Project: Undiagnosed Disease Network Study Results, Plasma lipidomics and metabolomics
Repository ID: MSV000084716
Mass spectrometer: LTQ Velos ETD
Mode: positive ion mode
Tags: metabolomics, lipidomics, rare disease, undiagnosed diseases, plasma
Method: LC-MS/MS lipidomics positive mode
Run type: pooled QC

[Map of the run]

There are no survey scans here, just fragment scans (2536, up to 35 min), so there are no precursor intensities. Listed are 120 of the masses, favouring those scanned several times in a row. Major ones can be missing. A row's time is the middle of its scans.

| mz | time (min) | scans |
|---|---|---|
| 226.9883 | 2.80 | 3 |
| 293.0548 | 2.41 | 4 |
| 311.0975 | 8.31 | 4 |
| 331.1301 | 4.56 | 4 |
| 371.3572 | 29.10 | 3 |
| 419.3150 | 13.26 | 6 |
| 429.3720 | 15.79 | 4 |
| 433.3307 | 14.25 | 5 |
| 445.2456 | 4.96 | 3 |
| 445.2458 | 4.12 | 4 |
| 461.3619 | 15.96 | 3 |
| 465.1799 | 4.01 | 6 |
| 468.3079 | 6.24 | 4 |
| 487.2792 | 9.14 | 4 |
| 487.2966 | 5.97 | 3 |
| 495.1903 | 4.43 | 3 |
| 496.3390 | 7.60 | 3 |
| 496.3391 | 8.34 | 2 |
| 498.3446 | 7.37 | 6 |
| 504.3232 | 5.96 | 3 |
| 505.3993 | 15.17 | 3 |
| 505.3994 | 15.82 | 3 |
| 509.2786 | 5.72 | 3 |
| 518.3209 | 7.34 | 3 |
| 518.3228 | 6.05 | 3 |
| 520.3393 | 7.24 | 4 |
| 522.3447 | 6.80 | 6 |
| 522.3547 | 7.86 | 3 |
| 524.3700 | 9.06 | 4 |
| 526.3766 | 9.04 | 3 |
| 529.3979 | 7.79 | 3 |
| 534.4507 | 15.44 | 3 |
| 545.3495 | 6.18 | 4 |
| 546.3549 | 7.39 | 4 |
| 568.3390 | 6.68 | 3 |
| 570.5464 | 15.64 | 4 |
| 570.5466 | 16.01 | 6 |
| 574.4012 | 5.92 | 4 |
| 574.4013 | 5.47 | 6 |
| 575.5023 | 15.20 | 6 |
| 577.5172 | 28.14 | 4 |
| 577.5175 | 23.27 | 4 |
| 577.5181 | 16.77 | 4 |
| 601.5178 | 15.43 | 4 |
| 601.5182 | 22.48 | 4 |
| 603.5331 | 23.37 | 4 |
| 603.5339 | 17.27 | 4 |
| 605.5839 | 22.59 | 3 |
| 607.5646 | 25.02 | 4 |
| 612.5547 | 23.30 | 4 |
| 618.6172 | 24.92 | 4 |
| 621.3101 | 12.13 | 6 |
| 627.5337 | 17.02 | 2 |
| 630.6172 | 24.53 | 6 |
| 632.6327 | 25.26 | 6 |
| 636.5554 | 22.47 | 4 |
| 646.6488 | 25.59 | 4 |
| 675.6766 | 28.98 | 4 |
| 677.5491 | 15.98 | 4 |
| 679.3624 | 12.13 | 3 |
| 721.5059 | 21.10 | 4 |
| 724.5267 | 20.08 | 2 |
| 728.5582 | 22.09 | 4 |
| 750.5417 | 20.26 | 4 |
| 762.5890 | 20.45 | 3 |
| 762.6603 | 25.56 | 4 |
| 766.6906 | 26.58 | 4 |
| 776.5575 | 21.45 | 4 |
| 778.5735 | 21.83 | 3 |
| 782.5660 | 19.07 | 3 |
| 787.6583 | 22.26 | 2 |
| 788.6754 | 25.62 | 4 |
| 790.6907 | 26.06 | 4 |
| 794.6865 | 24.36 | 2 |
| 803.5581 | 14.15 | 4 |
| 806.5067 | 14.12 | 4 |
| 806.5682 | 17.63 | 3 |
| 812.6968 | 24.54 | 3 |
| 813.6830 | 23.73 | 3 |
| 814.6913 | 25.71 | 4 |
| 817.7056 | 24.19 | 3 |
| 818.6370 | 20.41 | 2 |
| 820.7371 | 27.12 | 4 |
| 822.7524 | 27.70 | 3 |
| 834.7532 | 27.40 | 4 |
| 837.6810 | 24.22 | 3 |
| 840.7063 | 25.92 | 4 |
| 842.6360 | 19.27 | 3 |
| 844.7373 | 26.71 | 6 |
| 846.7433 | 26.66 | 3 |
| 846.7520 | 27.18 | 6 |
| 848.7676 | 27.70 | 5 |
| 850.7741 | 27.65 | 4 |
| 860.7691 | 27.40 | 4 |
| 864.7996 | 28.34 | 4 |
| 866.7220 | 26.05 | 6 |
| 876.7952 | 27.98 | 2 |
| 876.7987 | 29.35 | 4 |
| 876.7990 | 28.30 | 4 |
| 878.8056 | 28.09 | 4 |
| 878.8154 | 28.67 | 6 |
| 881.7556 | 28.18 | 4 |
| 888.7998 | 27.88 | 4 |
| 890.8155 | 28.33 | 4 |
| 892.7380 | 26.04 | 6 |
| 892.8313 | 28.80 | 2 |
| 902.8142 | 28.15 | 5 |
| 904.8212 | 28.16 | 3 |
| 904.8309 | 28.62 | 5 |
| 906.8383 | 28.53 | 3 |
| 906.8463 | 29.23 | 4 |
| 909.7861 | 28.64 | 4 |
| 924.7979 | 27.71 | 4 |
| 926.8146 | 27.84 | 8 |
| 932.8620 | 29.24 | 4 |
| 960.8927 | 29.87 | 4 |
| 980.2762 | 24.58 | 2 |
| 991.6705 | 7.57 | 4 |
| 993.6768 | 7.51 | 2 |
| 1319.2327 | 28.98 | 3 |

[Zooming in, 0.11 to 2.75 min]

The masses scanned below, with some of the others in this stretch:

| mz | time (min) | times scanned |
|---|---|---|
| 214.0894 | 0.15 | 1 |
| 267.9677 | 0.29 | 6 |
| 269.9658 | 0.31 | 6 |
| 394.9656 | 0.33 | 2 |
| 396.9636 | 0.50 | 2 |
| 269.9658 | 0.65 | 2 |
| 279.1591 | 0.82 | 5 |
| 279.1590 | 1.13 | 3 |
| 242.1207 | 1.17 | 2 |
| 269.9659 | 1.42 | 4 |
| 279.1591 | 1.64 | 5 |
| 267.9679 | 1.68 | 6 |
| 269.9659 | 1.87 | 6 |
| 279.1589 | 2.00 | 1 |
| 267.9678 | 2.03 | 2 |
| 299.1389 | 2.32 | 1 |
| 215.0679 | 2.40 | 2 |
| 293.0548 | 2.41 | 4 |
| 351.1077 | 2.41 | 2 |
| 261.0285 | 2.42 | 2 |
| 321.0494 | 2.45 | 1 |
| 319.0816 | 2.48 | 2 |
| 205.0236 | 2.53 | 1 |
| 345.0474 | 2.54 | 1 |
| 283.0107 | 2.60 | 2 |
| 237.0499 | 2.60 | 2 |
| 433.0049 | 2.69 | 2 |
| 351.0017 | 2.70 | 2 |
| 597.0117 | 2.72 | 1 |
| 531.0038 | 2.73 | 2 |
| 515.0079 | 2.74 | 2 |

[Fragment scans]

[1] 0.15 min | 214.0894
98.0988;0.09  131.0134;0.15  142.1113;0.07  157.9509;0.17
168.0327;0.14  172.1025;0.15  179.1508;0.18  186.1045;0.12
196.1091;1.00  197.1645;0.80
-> Best ion formula, uncertain: C10H16NO2S+. A better scan would help confirm this. Some main peaks are unassigned, so the spectrum may be mixed.

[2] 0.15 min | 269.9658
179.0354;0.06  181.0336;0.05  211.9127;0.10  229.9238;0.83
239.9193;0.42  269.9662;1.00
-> Likely inorganic or metal-containing ion. Confidence 0.80.

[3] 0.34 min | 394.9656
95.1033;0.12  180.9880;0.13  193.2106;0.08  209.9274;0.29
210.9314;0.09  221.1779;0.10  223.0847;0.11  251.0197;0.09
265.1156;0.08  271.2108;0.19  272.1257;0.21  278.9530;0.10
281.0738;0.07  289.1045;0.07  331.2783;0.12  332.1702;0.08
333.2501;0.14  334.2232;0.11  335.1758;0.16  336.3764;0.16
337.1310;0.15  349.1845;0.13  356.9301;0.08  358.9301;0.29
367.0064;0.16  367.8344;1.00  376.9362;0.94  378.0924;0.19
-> Likely inorganic or metal-containing ion. A better scan would help confirm this. Confidence 0.78.

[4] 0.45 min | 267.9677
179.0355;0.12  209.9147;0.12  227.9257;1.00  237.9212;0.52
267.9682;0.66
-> Likely inorganic or metal-containing ion. Confidence 0.80.

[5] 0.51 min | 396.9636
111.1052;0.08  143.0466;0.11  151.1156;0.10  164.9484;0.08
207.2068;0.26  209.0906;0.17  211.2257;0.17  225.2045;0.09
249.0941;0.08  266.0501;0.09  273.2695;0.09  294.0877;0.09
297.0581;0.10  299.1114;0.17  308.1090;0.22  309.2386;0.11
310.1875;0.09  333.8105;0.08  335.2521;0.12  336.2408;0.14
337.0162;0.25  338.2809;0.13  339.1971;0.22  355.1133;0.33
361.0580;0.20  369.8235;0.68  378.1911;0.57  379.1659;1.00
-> Likely inorganic or metal-containing ion. A better scan would help confirm this. Confidence 0.78.

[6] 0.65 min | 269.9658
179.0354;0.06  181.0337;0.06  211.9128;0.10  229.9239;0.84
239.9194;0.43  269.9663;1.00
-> Likely inorganic or metal-containing ion. Confidence 0.80.

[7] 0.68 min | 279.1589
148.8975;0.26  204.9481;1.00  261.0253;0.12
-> Ion formula C16H23O4+; adduct and structure open. A better scan would help confirm this. Some main peaks are unassigned, so the spectrum may be mixed.

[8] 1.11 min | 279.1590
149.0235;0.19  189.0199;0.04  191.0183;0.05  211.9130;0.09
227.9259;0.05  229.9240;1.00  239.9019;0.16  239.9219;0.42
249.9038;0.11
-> Best ion formula, uncertain: C16H23O4+. Some main peaks are unassigned, so the spectrum may be mixed.

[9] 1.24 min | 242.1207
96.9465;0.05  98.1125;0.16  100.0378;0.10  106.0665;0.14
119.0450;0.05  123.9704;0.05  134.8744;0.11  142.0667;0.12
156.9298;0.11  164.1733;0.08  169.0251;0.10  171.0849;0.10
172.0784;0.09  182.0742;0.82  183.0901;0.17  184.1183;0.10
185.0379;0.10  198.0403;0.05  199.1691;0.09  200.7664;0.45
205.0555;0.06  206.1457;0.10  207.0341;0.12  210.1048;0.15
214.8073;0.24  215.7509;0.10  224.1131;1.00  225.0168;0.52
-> Best ion formula, uncertain: C12H20NO2S+. A better scan would help confirm this. Some main peaks are unassigned, so the spectrum may be mixed.

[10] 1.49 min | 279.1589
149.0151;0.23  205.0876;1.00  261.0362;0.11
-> Best ion formula, uncertain: C16H23O4+. A better scan would help confirm this.

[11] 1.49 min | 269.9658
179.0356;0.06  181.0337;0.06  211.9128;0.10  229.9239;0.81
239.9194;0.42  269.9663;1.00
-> Likely inorganic or metal-containing ion. Confidence 0.80.

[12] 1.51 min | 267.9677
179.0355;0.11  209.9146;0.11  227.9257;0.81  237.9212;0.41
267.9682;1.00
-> Likely inorganic or metal-containing ion. Confidence 0.80.

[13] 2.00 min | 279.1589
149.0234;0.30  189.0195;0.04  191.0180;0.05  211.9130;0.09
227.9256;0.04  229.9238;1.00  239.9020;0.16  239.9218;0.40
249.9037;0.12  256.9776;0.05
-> Best ion formula, uncertain: C16H23O4+. Some main peaks are unassigned, so the spectrum may be mixed.

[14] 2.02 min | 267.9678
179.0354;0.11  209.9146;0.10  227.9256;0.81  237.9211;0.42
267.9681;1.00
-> Likely inorganic or metal-containing ion. Confidence 0.80.

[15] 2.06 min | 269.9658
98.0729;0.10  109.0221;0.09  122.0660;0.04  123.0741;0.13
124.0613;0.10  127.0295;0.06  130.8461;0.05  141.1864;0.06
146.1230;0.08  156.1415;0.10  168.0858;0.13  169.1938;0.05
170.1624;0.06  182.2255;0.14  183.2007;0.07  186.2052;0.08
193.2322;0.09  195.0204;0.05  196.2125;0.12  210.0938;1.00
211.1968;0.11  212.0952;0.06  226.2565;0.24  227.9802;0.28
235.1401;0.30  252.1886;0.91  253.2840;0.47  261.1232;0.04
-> Likely inorganic or metal-containing ion. A better scan would help confirm this. Confidence 0.78.

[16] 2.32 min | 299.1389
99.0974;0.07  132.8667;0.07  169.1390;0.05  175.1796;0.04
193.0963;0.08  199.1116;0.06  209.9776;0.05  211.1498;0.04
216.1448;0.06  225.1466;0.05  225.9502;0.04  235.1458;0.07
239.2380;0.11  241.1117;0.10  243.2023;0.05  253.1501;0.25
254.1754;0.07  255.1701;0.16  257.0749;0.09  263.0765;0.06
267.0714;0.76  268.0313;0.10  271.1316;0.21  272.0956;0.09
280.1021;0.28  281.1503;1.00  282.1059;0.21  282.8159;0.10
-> Best ion formula, uncertain: C17H19N2O3+. A better scan would help confirm this. Some main peaks are unassigned, so the spectrum may be mixed.

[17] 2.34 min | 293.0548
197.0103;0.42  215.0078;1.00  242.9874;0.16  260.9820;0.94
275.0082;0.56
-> Likely inorganic or metal-containing ion. A better scan would help confirm this. Confidence 0.78.

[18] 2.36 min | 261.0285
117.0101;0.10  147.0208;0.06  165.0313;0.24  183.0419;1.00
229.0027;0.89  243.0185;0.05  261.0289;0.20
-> Likely metal adduct ion. Confidence 0.72.

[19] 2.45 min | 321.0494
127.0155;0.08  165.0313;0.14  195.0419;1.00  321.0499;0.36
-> Ranked ion formulas (unconfirmed): C8H19O9P2+ 0.79; C14H15ClNaO5+ 0.16. The first would be C8H18O9P2 as [M+H]+. Under C8H19O9P2+: peaks explained: 195.0419 C6H12O5P+, 165.0313 C5H10O4P+, 127.0155 C2H8O4P+.

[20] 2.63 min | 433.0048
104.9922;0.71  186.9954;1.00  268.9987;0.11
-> Likely salt cluster ion: C10H15O10Na6+. Confidence 0.87.

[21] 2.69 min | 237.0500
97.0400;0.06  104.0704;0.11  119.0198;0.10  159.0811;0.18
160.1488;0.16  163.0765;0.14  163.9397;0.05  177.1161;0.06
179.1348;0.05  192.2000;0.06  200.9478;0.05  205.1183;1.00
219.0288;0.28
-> Low-mass fragments fit 97.0400 C4H5N2O+.

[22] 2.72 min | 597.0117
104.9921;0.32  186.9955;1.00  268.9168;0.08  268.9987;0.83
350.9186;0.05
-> Likely salt cluster ion: C14H21O14Na8+. Confidence 0.94.

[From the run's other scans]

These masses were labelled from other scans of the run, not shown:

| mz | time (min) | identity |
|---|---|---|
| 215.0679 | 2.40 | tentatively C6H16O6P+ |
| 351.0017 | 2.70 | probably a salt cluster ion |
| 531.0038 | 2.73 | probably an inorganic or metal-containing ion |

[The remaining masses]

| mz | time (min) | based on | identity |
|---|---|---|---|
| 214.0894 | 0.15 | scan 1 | tentatively C10H16NO2S+ (the spectrum may be mixed) |
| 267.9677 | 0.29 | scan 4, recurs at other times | probably an inorganic or metal-containing ion (perhaps background, or a peak's tail) |
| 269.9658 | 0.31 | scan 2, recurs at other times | probably an inorganic or metal-containing ion (perhaps background, or a peak's tail) |
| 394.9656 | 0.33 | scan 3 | probably an inorganic or metal-containing ion |
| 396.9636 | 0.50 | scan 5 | probably an inorganic or metal-containing ion |
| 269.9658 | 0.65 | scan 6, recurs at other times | probably an inorganic or metal-containing ion (perhaps background, or a peak's tail) |
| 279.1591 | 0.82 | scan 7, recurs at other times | probably C16H23O4+ (the spectrum may be mixed) (perhaps background, or a peak's tail) |
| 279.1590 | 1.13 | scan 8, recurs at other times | tentatively C16H23O4+ (the spectrum may be mixed) (perhaps background, or a peak's tail) |
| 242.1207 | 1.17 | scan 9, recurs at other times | tentatively C12H20NO2S+ (the spectrum may be mixed) (perhaps background, or a peak's tail) |
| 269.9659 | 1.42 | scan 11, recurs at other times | probably an inorganic or metal-containing ion (perhaps background, or a peak's tail) |
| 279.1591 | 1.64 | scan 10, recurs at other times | tentatively C16H23O4+ (perhaps background, or a peak's tail) |
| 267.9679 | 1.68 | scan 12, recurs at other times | probably an inorganic or metal-containing ion (perhaps background, or a peak's tail) |
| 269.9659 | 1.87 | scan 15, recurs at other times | probably an inorganic or metal-containing ion (perhaps background, or a peak's tail) |
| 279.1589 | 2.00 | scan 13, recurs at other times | tentatively C16H23O4+ (the spectrum may be mixed) (perhaps background, or a peak's tail) |
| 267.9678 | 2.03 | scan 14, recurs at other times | probably an inorganic or metal-containing ion (perhaps background, or a peak's tail) |
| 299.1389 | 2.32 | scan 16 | tentatively C17H19N2O3+ (the spectrum may be mixed) |
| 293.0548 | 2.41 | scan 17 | probably an inorganic or metal-containing ion |
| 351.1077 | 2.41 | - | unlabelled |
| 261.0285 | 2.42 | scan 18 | probably a metal adduct ion |
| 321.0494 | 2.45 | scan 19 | unlabelled |
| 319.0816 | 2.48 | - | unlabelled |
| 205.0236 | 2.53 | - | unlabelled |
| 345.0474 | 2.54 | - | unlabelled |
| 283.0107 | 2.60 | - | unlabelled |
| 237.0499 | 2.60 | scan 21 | unlabelled |
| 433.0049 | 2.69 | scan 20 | probably a salt cluster ion |
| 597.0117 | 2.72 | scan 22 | probably a salt cluster ion |
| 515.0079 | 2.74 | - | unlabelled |